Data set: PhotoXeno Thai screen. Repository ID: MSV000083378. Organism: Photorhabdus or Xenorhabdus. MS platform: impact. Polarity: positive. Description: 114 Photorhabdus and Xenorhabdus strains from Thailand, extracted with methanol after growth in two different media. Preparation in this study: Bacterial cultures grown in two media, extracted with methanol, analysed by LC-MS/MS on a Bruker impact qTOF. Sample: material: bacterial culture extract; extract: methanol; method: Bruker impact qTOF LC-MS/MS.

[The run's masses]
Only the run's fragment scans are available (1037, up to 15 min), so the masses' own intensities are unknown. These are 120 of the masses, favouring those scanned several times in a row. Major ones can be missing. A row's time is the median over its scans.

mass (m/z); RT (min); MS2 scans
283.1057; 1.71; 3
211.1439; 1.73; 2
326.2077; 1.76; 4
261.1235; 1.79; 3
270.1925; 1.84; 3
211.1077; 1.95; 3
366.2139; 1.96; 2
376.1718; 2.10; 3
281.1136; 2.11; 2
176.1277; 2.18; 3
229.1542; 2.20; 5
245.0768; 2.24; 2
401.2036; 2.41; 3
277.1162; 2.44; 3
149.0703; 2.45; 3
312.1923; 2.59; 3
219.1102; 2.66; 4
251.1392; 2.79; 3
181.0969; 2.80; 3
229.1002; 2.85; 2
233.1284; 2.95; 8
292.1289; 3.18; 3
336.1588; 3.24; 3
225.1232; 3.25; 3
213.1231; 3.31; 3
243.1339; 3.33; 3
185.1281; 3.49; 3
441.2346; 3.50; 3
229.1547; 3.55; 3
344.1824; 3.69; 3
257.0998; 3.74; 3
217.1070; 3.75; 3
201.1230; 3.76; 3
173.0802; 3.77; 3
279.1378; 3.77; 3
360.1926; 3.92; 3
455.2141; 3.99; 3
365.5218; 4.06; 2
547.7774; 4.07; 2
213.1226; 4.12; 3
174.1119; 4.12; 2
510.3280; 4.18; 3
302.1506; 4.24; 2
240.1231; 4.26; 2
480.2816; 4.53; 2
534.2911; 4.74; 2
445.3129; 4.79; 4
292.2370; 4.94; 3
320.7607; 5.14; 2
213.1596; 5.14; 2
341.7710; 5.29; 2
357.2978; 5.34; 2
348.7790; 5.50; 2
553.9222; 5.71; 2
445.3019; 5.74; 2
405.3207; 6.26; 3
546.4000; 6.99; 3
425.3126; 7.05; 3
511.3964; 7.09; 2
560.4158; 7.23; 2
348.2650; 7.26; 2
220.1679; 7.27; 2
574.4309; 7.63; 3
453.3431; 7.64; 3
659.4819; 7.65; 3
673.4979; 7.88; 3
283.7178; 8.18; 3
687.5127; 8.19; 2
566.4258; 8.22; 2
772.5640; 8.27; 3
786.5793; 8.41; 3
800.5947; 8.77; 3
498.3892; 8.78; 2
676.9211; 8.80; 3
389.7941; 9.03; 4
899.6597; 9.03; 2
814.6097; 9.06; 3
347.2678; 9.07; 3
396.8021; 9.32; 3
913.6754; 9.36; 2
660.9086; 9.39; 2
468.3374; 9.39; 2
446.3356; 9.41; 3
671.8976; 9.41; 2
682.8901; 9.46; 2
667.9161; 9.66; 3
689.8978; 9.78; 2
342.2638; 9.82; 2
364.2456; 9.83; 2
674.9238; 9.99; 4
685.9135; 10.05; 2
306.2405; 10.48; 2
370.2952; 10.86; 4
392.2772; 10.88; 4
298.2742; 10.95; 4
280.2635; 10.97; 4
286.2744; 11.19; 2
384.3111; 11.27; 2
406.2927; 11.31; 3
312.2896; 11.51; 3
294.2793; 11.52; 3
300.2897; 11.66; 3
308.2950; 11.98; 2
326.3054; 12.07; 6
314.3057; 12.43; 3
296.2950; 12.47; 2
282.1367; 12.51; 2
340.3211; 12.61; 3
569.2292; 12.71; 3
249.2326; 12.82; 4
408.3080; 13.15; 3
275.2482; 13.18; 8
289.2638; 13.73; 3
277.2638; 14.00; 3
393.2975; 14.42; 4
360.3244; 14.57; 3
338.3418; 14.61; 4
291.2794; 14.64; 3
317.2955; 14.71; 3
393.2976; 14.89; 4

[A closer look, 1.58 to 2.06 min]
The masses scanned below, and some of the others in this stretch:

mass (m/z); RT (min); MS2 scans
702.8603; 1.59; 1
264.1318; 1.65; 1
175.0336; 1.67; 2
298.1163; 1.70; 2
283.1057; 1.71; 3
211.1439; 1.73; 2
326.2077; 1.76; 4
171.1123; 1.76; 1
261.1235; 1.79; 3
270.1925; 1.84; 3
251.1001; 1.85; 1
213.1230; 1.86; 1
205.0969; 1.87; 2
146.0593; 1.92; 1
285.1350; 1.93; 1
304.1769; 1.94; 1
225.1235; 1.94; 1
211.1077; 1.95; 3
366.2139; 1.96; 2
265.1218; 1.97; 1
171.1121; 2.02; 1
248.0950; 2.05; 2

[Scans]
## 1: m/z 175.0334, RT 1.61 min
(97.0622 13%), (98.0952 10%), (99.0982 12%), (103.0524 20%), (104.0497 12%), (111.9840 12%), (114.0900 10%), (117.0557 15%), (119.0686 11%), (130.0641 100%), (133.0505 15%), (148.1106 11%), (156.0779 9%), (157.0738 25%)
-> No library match. No formula scored well.

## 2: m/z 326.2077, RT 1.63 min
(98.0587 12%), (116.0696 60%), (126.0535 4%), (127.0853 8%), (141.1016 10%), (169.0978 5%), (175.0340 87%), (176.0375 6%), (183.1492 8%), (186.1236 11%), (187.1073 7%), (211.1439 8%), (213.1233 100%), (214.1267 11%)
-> [M+H]+ of C16H27N3O4; a weak lead is Ile-Pro-Pro, CCC(C)C(N)C(=O)N1CCCC1C(=O)N1CCCC1C(=O)O or something close to it.
Chance of each structure for C16H27N3O4 [M+H]+: Ile-Pro-Pro, CCC(C)C(N)C(=O)N1CCCC1C(=O)N1CCCC1C(=O)O: 0.38; Leu-Pro-Pro, CC(C)CC(N)C(=O)N1CCCC1C(=O)N1CCCC1C(=O)O: 0.30; something else: 0.32
Peak formulas, by exact mass: m/z 98.0587 C5H8NO+; m/z 116.0696 C5H10NO2+; m/z 127.0853 C6H11N2O+; m/z 141.1016 C7H13N2O+; m/z 169.0978 C8H13N2O2+; m/z 183.1492 C10H19N2O+; m/z 186.1236 C8H16N3O2+; m/z 187.1073 C8H15N2O3+; m/z 211.1439 C11H19N2O2+; m/z 213.1233 C10H17N2O3+

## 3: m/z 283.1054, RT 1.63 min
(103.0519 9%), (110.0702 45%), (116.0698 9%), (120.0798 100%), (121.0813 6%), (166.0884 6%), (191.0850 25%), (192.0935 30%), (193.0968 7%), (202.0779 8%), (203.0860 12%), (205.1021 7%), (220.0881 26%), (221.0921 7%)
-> [M+Na]+ of C14H16N2O3; probably cyclo(tyrosyl-prolyl), O=C1NC(Cc2ccc(O)cc2)C(=O)N2CCCC12 or a near isomer. This ion alone may not settle the call.
Peak formulas, by exact mass: m/z 116.0698 C5H10NO2+; m/z 120.0798 C8H10N+

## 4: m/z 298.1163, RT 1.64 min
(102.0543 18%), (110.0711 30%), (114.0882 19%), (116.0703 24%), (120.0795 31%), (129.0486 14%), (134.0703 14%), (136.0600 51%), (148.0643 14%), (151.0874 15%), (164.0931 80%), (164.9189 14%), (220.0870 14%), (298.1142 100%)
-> Tentative composition C11H16N5O5+. This scan alone may not settle the call.
Peak formulas, by exact mass: m/z 102.0543 C4H8NO2+; m/z 110.0711 C5H8N3+; m/z 116.0703 C5H10NO2+; m/z 120.0795 C8H10N+; m/z 134.0703 C7H8N3+; m/z 151.0874 C8H11N2O+; m/z 164.0931 C7H10N5+; m/z 298.1142 C11H16N5O5+ precursor

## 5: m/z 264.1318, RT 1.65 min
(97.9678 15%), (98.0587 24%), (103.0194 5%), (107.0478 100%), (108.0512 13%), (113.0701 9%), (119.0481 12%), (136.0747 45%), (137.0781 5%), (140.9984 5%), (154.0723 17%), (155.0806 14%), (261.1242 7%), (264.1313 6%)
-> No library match. Formula candidates: C13H18N3O3+, score 0.49.

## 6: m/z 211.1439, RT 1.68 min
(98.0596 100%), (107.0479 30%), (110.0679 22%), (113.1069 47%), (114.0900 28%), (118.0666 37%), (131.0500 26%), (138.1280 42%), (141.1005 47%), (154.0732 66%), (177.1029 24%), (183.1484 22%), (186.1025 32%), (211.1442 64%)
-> C11H19N2O2+; most likely C11H18N2O2 as [M+H]+. No structure assigned. This scan alone may not settle the call.
Peak formulas, by exact mass: m/z 98.0596 C5H8NO+; m/z 107.0479 C7H7O+; m/z 113.1069 C6H13N2+ (loss of C5H6O2); m/z 114.0900 C6H12NO+ (loss of C5H7NO); m/z 138.1280 C9H16N+ (loss of C2H3NO2); m/z 141.1005 C7H13N2O+ (loss of C4H6O); m/z 177.1029 C10H13N2O+; m/z 183.1484 C10H19N2O+ (loss of CO); m/z 211.1442 C11H19N2O2+ precursor

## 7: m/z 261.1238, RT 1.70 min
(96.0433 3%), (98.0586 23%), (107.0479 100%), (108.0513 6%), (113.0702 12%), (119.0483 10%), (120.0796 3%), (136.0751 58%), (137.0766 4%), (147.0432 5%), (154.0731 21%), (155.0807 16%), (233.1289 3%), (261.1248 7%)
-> Elutes with scan 3, and together they fit one molecule, C14H16N2O3, as [M+Na]+ there and [M+H]+ here. C14H16N2O3, seen as [M+H]+. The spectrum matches cyclo(tyrosyl-prolyl), O=C1C(Cc2ccc(O)cc2)N=C(O)C2CCCN12 (MSI level 2).
Peak formulas, by exact mass: m/z 98.0586 C5H8NO+; m/z 107.0479 C7H7O+ hydroxybenzyl; m/z 113.0702 C5H9N2O+; m/z 119.0483 C8H7O+; m/z 136.0751 C8H10NO+ tyrosine immonium; m/z 147.0432 C9H7O2+; m/z 155.0807 C7H11N2O2+ (piece *C1N=C(O)C2CCCN2C1=O); m/z 233.1289 C13H17N2O2+ (loss of CO); m/z 261.1248 C14H17N2O3+ precursor

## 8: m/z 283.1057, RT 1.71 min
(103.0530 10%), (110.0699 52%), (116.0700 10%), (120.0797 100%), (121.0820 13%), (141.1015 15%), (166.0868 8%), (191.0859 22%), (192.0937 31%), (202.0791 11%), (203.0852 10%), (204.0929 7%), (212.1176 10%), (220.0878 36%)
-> [M+Na]+ of C14H16N2O3; probably cyclo(tyrosyl-prolyl), O=C1NC(Cc2ccc(O)cc2)C(=O)N2CCCC12 or a near isomer. Class: Carboxylic acids and derivatives. This ion alone may not settle the call.
Peak formulas, by exact mass: m/z 116.0700 C5H10NO2+; m/z 120.0797 C8H10N+; m/z 141.1015 C7H13N2O+; m/z 166.0868 C9H12NO2+

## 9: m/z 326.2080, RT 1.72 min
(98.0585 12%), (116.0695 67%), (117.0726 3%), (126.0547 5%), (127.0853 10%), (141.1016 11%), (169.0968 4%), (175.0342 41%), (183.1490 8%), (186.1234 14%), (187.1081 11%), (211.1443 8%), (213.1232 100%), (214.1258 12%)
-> Tentative composition C16H28N3O4+. This scan alone may not settle the call.
Chance of each structure for C16H27N3O4 [M+H]+: Ile-Pro-Pro, CCC(C)C(N)C(=O)N1CCCC1C(=O)N1CCCC1C(=O)O: 0.25; Leu-Pro-Pro, CC(C)CC(N)C(=O)N1CCCC1C(=O)N1CCCC1C(=O)O: 0.17; something else: 0.58
Peak formulas, by exact mass: m/z 98.0585 C5H8NO+; m/z 116.0695 C5H10NO2+; m/z 126.0547 C6H8NO2+; m/z 127.0853 C6H11N2O+; m/z 141.1016 C7H13N2O+; m/z 169.0968 C8H13N2O2+; m/z 183.1490 C10H19N2O+; m/z 186.1234 C8H16N3O2+; m/z 187.1081 C8H15N2O3+; m/z 211.1443 C11H19N2O2+; m/z 213.1232 C10H17N2O3+

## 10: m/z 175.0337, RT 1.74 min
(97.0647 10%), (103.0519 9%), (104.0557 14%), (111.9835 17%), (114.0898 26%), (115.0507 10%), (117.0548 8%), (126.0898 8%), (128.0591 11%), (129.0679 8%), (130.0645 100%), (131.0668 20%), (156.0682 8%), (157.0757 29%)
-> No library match. No formula scored well.

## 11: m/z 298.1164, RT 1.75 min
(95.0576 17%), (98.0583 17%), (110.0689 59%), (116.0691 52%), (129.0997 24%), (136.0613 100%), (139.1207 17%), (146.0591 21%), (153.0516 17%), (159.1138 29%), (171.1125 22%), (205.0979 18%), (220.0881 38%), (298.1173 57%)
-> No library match. Formula candidates: C16H16N3O3+, score 0.75. The first would be C16H15N3O3 as [M+H]+. Under C16H16N3O3+: fragment formulas: 205.0979 C11H13N2O2+, 146.0591 C9H8NO+, 116.0691 C5H10NO2+, 110.0689 C5H8N3+, 98.0583 C5H8NO+.

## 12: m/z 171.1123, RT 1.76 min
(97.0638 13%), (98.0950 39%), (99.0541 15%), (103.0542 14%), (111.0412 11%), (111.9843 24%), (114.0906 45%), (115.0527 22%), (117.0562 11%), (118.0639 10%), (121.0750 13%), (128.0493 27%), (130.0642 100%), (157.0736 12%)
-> Tentative composition C8H15N2O2+. Some main peaks are unassigned, so the spectrum may be mixed.

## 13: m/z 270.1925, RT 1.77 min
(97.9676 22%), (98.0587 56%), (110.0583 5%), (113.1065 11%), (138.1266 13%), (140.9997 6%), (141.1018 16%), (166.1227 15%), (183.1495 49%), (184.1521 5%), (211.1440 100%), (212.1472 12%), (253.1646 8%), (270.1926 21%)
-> C12H24N5O2+; most likely C12H23N5O2 as [M+H]+. No structure assigned. This scan alone may not settle the call.
Chance of each structure for C12H23N5O2 [M+H]+: cyclo(L-Leu-Arg), CC(C)CC1NC(=O)C(CCCNC(=N)N)NC1=O: 0.44; CCC(C)C1NC(=O)C(CCCNC(=N)N)NC1=O (in silico): 0.04; something else: 0.52
Peak formulas, by exact mass: m/z 98.0587 C5H8NO+; m/z 110.0583 C6H8NO+; m/z 113.1065 C6H13N2+; m/z 138.1266 C9H16N+; m/z 141.1018 C7H13N2O+; m/z 166.1227 C10H16NO+; m/z 183.1495 C10H19N2O+ (loss of C2H5N3O); m/z 211.1440 C11H19N2O2+ (loss of CH5N3); m/z 253.1646 C12H21N4O2+ (loss of NH3); m/z 270.1926 C12H24N5O2+ precursor

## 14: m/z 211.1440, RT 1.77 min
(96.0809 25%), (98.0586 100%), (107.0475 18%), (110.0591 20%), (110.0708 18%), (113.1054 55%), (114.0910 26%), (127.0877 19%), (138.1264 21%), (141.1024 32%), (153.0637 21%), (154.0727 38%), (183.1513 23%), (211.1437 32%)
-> Tentative composition C11H19N2O2+. This scan alone may not settle the call.
Peak formulas, by exact mass: m/z 96.0809 C6H10N+; m/z 98.0586 C5H8NO+; m/z 107.0475 C7H7O+; m/z 110.0591 C6H8NO+; m/z 113.1054 C6H13N2+ (loss of C5H6O2); m/z 114.0910 C6H12NO+ (loss of C5H7NO); m/z 127.0877 C6H11N2O+ (loss of C5H8O); m/z 138.1264 C9H16N+ (loss of C2H3NO2); m/z 141.1024 C7H13N2O+ (loss of C4H6O); m/z 153.0637 C7H9N2O2+ (loss of C4H10); m/z 211.1437 C11H19N2O2+ precursor

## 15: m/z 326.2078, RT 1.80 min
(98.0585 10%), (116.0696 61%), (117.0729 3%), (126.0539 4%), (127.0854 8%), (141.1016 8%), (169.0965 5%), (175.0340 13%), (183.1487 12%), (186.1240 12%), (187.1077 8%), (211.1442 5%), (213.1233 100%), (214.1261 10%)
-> [M+H]+ of C16H27N3O4; a weak lead is Ile-Pro-Pro, CCC(C)C(N)C(=O)N1CCCC1C(=O)N1CCCC1C(=O)O or something close to it. Class: Polypeptides.
Chance of each structure for C16H27N3O4 [M+H]+: Ile-Pro-Pro, CCC(C)C(N)C(=O)N1CCCC1C(=O)N1CCCC1C(=O)O: 0.38; Leu-Pro-Pro, CC(C)CC(N)C(=O)N1CCCC1C(=O)N1CCCC1C(=O)O: 0.30; something else: 0.32
Peak formulas, by exact mass: m/z 98.0585 C5H8NO+; m/z 116.0696 C5H10NO2+; m/z 126.0539 C6H8NO2+; m/z 127.0854 C6H11N2O+; m/z 141.1016 C7H13N2O+; m/z 169.0965 C8H13N2O2+; m/z 183.1487 C10H19N2O+; m/z 187.1077 C8H15N2O3+; m/z 211.1442 C11H19N2O2+; m/z 213.1233 C10H17N2O3+

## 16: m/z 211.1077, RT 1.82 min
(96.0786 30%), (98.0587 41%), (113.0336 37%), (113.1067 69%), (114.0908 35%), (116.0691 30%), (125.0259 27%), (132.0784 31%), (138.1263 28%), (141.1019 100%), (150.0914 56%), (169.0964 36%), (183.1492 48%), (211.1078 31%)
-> Tentative composition C10H15N2O3+. This scan alone may not settle the call.
Peak formulas, by exact mass: m/z 96.0786 C6H10N+; m/z 98.0587 C5H8NO+; m/z 113.0336 C4H5N2O2+ (loss of C6H10O); m/z 113.1067 C6H13N2+ (loss of C4H2O3); m/z 114.0908 C6H12NO+ (loss of C4H3NO2); m/z 116.0691 C5H10NO2+ (loss of C5H5NO); m/z 132.0784 C9H10N+ (loss of CH5NO3); m/z 141.1019 C7H13N2O+ (loss of C3H2O2); m/z 150.0914 C9H12NO+ (loss of CH3NO2); m/z 169.0964 C8H13N2O2+ (loss of C2H2O); m/z 211.1078 C10H15N2O3+ precursor

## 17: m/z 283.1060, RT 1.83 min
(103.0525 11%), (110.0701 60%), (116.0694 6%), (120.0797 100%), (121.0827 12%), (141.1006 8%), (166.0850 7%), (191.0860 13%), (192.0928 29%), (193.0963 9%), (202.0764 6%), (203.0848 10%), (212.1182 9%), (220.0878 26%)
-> [M+Na]+ of C14H16N2O3; probably cyclo(tyrosyl-prolyl), O=C1NC(Cc2ccc(O)cc2)C(=O)N2CCCC12 or a near isomer. This ion alone may not settle the call.
Peak formulas, by exact mass: m/z 116.0694 C5H10NO2+; m/z 120.0797 C8H10N+; m/z 166.0850 C9H12NO2+

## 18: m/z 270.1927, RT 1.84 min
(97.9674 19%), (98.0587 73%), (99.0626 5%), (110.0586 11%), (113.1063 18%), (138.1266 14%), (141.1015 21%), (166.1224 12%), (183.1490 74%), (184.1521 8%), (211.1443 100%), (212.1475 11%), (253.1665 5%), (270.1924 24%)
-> [M+H]+ of C12H23N5O2; a weak lead is cyclo(L-Leu-Arg), CC(C)CC1NC(=O)C(CCCNC(=N)N)NC1=O or something close to it. This scan alone may not settle the call.
Peak formulas, by exact mass: m/z 98.0587 C5H8NO+; m/z 110.0586 C6H8NO+; m/z 113.1063 C6H13N2+; m/z 138.1266 C9H16N+; m/z 141.1015 C7H13N2O+; m/z 166.1224 C10H16NO+; m/z 183.1490 C10H19N2O+ (loss of C2H5N3O); m/z 211.1443 C11H19N2O2+ (loss of CH5N3); m/z 253.1665 C12H21N4O2+ (loss of NH3); m/z 270.1924 C12H24N5O2+ precursor

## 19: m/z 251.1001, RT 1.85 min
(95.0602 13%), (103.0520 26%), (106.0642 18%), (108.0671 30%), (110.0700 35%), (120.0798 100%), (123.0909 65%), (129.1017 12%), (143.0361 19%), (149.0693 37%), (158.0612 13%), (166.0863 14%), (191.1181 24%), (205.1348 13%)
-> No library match. Formula candidates: C12H15N2O4+, score 0.60. The first would be C12H14N2O4 as [M+H]+. Under C12H15N2O4+: fragment formulas: 166.0863 C9H12NO2+, 149.0693 C8H9N2O+, 123.0909 C7H11N2+, 120.0798 C8H10N+, 106.0642 C7H8N+, 103.0520 C8H7+, 95.0602 C5H7N2+.

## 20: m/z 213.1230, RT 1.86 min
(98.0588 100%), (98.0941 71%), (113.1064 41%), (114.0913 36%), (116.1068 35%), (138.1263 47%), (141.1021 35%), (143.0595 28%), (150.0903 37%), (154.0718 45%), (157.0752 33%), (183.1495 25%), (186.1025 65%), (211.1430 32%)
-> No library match. No formula scored well. Small ions: 113.1064 C6H13N2+, 98.0941 C6H12N+.

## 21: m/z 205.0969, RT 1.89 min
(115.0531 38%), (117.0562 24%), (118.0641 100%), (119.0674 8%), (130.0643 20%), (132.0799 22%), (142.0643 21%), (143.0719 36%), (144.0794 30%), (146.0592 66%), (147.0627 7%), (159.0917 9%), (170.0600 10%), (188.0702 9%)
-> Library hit: Tryptophan; C11H12N2O2; [M+H]+; c1[nH]c2ccccc2c1CC(N)C(=O)O.
Peak formulas, by exact mass: m/z 115.0531 C9H7+ (loss of C2H6N2O2); m/z 118.0641 C8H8N+ (piece *c1c[nH]c2ccccc12); m/z 130.0643 C9H8N+ indolylmethyl (quinolinium); m/z 132.0799 C9H10N+ (piece *Cc1c[nH]c2ccccc12); m/z 142.0643 C10H8N+ (loss of CH5NO2); m/z 144.0794 C10H10N+ (loss of CH3NO2); m/z 146.0592 C9H8NO+ (loss of C2H5NO); m/z 159.0917 C10H11N2+ tryptophan immonium; m/z 170.0600 C11H8NO+ (loss of H2O + NH3); m/z 188.0702 C11H10NO2+ (loss of NH3)

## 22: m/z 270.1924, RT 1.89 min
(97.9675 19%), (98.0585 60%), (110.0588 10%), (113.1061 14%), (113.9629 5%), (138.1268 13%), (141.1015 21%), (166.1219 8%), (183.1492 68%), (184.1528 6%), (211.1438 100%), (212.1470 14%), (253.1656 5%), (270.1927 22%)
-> [M+H]+ of C12H23N5O2; a weak lead is cyclo(L-Leu-Arg), CC(C)CC1NC(=O)C(CCCNC(=N)N)NC1=O or something close to it. Class: Carboxylic acids and derivatives. This scan alone may not settle the call.
Peak formulas, by exact mass: m/z 98.0585 C5H8NO+; m/z 110.0588 C6H8NO+; m/z 113.1061 C6H13N2+; m/z 138.1268 C9H16N+; m/z 141.1015 C7H13N2O+; m/z 166.1219 C10H16NO+; m/z 183.1492 C10H19N2O+ (loss of C2H5N3O); m/z 211.1438 C11H19N2O2+ (loss of CH5N3); m/z 253.1656 C12H21N4O2+ (loss of NH3); m/z 270.1927 C12H24N5O2+ precursor

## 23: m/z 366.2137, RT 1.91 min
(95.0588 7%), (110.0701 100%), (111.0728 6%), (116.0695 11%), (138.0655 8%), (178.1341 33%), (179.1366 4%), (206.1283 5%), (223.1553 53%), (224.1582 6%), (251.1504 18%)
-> C17H28N5O4+; most likely C17H27N5O4 as [M+H]+. No structure assigned.
Chance of each structure for C17H27N5O4 [M+H]+: CC(C)CC(NC(=O)C(N)Cc1cnc[nH]1)C(=O)N1CCCC1C(=O)O: 0.44; CCC(C)C(NC(=O)C(N)Cc1cnc[nH]1)C(=O)N1CCCC1C(=O)O: 0.16; something else: 0.40
Peak formulas, by exact mass: m/z 95.0588 C5H7N2+; m/z 110.0701 C5H8N3+; m/z 116.0695 C5H10NO2+; m/z 138.0655 C6H8N3O+; m/z 206.1283 C11H16N3O+; m/z 223.1553 C11H19N4O+; m/z 251.1504 C12H19N4O2+

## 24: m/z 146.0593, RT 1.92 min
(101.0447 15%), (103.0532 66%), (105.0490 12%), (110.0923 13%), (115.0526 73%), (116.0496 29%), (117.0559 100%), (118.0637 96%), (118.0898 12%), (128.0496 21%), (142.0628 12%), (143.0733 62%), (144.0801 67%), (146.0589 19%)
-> The ion is C9H8NO+. Possibly formed in the source.
Peak formulas, by exact mass: m/z 103.0532 C8H7+ (loss of HNCO); m/z 116.0496 C8H6N+ (loss of CH2O); m/z 118.0637 C8H8N+ (loss of CO); m/z 128.0496 C9H6N+ (loss of H2O)

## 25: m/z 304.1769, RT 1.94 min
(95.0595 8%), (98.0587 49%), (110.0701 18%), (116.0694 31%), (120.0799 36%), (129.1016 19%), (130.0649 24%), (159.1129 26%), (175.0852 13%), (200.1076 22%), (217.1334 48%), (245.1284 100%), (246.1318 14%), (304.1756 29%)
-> [M+H]+ of C15H21N5O2; probably N=C(N)NCCCC1NC(=O)C(Cc2ccccc2)NC1=O or a near isomer. Class: Carboxylic acids and derivatives.
Peak formulas, by exact mass: m/z 95.0595 C5H7N2+; m/z 98.0587 C5H8NO+; m/z 110.0701 C5H8N3+; m/z 116.0694 C5H10NO2+; m/z 120.0799 C8H10N+; m/z 130.0649 C9H8N+; m/z 159.1129 C7H15N2O2+; m/z 175.0852 C10H11N2O+; m/z 200.1076 C13H14NO+; m/z 217.1334 C13H17N2O+ (loss of C2H5N3O); m/z 245.1284 C14H17N2O2+ (loss of CH5N3); m/z 304.1756 C15H22N5O2+ precursor

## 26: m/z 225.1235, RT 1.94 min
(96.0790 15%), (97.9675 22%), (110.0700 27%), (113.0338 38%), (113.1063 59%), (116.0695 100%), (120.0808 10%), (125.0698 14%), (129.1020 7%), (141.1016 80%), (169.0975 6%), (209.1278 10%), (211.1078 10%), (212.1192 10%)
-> Tentative composition C11H17N2O3+. This scan alone may not settle the call.
Peak formulas, by exact mass: m/z 96.0790 C6H10N+; m/z 113.0338 C4H5N2O2+; m/z 113.1063 C6H13N2+; m/z 116.0695 C5H10NO2+; m/z 120.0808 C8H10N+; m/z 125.0698 C6H9N2O+; m/z 141.1016 C7H13N2O+ (loss of C4H4O2); m/z 169.0975 C8H13N2O2+ (loss of C3H4O); m/z 211.1078 C10H15N2O3+ (loss of CH2)

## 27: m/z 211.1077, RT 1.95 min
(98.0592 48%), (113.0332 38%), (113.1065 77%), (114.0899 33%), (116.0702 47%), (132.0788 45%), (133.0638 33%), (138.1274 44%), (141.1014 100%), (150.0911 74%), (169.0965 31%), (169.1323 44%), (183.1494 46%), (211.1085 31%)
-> Tentative composition C10H15N2O3+. This scan alone may not settle the call.
Peak formulas, by exact mass: m/z 98.0592 C5H8NO+; m/z 113.0332 C4H5N2O2+ (loss of C6H10O); m/z 113.1065 C6H13N2+ (loss of C4H2O3); m/z 114.0899 C6H12NO+ (loss of C4H3NO2); m/z 116.0702 C5H10NO2+ (loss of C5H5NO); m/z 132.0788 C9H10N+ (loss of CH5NO3); m/z 133.0638 C9H9O+ (loss of CH6N2O2); m/z 141.1014 C7H13N2O+ (loss of C3H2O2); m/z 150.0911 C9H12NO+ (loss of CH3NO2); m/z 169.0965 C8H13N2O2+ (loss of C2H2O); m/z 211.1085 C10H15N2O3+ precursor

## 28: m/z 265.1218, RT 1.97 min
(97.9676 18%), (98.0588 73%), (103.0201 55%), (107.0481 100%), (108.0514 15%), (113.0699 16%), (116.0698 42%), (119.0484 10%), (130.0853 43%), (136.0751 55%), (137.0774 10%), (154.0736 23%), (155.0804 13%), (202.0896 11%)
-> C10H21N2O4S+; most likely C10H20N2O4S as [M+H]+. No structure assigned.
Peak formulas, by exact mass: m/z 97.9676 C3NOS+; m/z 98.0588 C5H8NO+; m/z 103.0201 C4H7OS+; m/z 107.0481 C7H7O+; m/z 113.0699 C5H9N2O+; m/z 116.0698 C5H10NO2+; m/z 119.0484 C8H7O+; m/z 130.0853 C6H12NO2+; m/z 136.0751 C8H10NO+; m/z 155.0804 C7H11N2O2+; m/z 202.0896 C9H16NO2S+ (loss of CH5NO2)

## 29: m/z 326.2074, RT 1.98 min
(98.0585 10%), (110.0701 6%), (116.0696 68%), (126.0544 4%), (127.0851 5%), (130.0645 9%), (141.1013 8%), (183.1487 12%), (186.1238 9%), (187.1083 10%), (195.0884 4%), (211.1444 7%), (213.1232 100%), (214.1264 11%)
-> [M+H]+ of C16H27N3O4; a weak lead is Ile-Pro-Pro, CCC(C)C(N)C(=O)N1CCCC1C(=O)N1CCCC1C(=O)O or something close to it. Class: Polypeptides.
Chance of each structure for C16H27N3O4 [M+H]+: Ile-Pro-Pro, CCC(C)C(N)C(=O)N1CCCC1C(=O)N1CCCC1C(=O)O: 0.38; Leu-Pro-Pro, CC(C)CC(N)C(=O)N1CCCC1C(=O)N1CCCC1C(=O)O: 0.30; something else: 0.32
Peak formulas, by exact mass: m/z 98.0585 C5H8NO+; m/z 110.0701 C5H8N3+; m/z 116.0696 C5H10NO2+; m/z 126.0544 C6H8NO2+; m/z 127.0851 C6H11N2O+; m/z 130.0645 C9H8N+; m/z 141.1013 C7H13N2O+; m/z 183.1487 C10H19N2O+; m/z 186.1238 C8H16N3O2+; m/z 187.1083 C8H15N2O3+; m/z 211.1444 C11H19N2O2+; m/z 213.1232 C10H17N2O3+

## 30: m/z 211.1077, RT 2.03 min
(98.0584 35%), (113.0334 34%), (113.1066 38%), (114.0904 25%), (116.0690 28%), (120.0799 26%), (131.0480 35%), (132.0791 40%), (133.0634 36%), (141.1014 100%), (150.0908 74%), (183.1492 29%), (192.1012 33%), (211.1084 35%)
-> Tentative composition C10H15N2O3+. This scan alone may not settle the call.
Peak formulas, by exact mass: m/z 98.0584 C5H8NO+; m/z 113.0334 C4H5N2O2+ (loss of C6H10O); m/z 113.1066 C6H13N2+ (loss of C4H2O3); m/z 114.0904 C6H12NO+ (loss of C4H3NO2); m/z 116.0690 C5H10NO2+ (loss of C5H5NO); m/z 120.0799 C8H10N+ (loss of C2H5NO3); m/z 131.0480 C9H7O+; m/z 132.0791 C9H10N+ (loss of CH5NO3); m/z 133.0634 C9H9O+ (loss of CH6N2O2); m/z 141.1014 C7H13N2O+ (loss of C3H2O2); m/z 150.0908 C9H12NO+ (loss of CH3NO2); m/z 211.1084 C10H15N2O3+ precursor

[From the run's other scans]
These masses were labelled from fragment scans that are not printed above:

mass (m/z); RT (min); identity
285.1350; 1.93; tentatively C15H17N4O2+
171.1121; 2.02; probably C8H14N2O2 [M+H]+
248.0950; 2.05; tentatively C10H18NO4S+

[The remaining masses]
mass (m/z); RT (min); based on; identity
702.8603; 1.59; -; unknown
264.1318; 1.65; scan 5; unknown
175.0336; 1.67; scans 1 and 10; unknown
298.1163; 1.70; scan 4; tentatively C11H16N5O5+
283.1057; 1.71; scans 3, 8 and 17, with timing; probably [M+Na]+ of the molecule that gives 261.1235 (putatively cyclo(tyrosyl-prolyl))
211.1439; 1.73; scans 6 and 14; probably C11H18N2O2 [M+H]+
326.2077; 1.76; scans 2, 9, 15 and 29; tentatively Ile-Pro-Pro or an isomer, C16H27N3O4 [M+H]+
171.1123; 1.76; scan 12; tentatively C8H15N2O2+ (the spectrum may be mixed)
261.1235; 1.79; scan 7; putatively cyclo(tyrosyl-prolyl), C14H16N2O3 [M+H]+
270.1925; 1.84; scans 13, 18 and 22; tentatively cyclo(L-Leu-Arg) or an isomer, C12H23N5O2 [M+H]+
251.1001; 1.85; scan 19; unknown
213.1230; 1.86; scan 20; unknown
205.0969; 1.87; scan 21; putatively Tryptophan, C11H12N2O2 [M+H]+
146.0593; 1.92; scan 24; C9H8NO+
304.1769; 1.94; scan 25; likely N=C(N)NCCCC1NC(=O)C(Cc2ccccc2)NC1=O or an isomer, C15H21N5O2 [M+H]+
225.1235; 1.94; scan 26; tentatively C11H17N2O3+
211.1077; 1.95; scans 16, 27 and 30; tentatively C10H15N2O3+
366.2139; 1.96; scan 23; probably C17H27N5O4 [M+H]+
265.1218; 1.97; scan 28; probably C10H20N2O4S [M+H]+

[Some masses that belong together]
- At 1.79 min, 2 masses probably come from one molecule, putatively cyclo(tyrosyl-prolyl) (C14H16N2O3): 261.1235 [M+H]+ and 283.1057 [M+Na]+.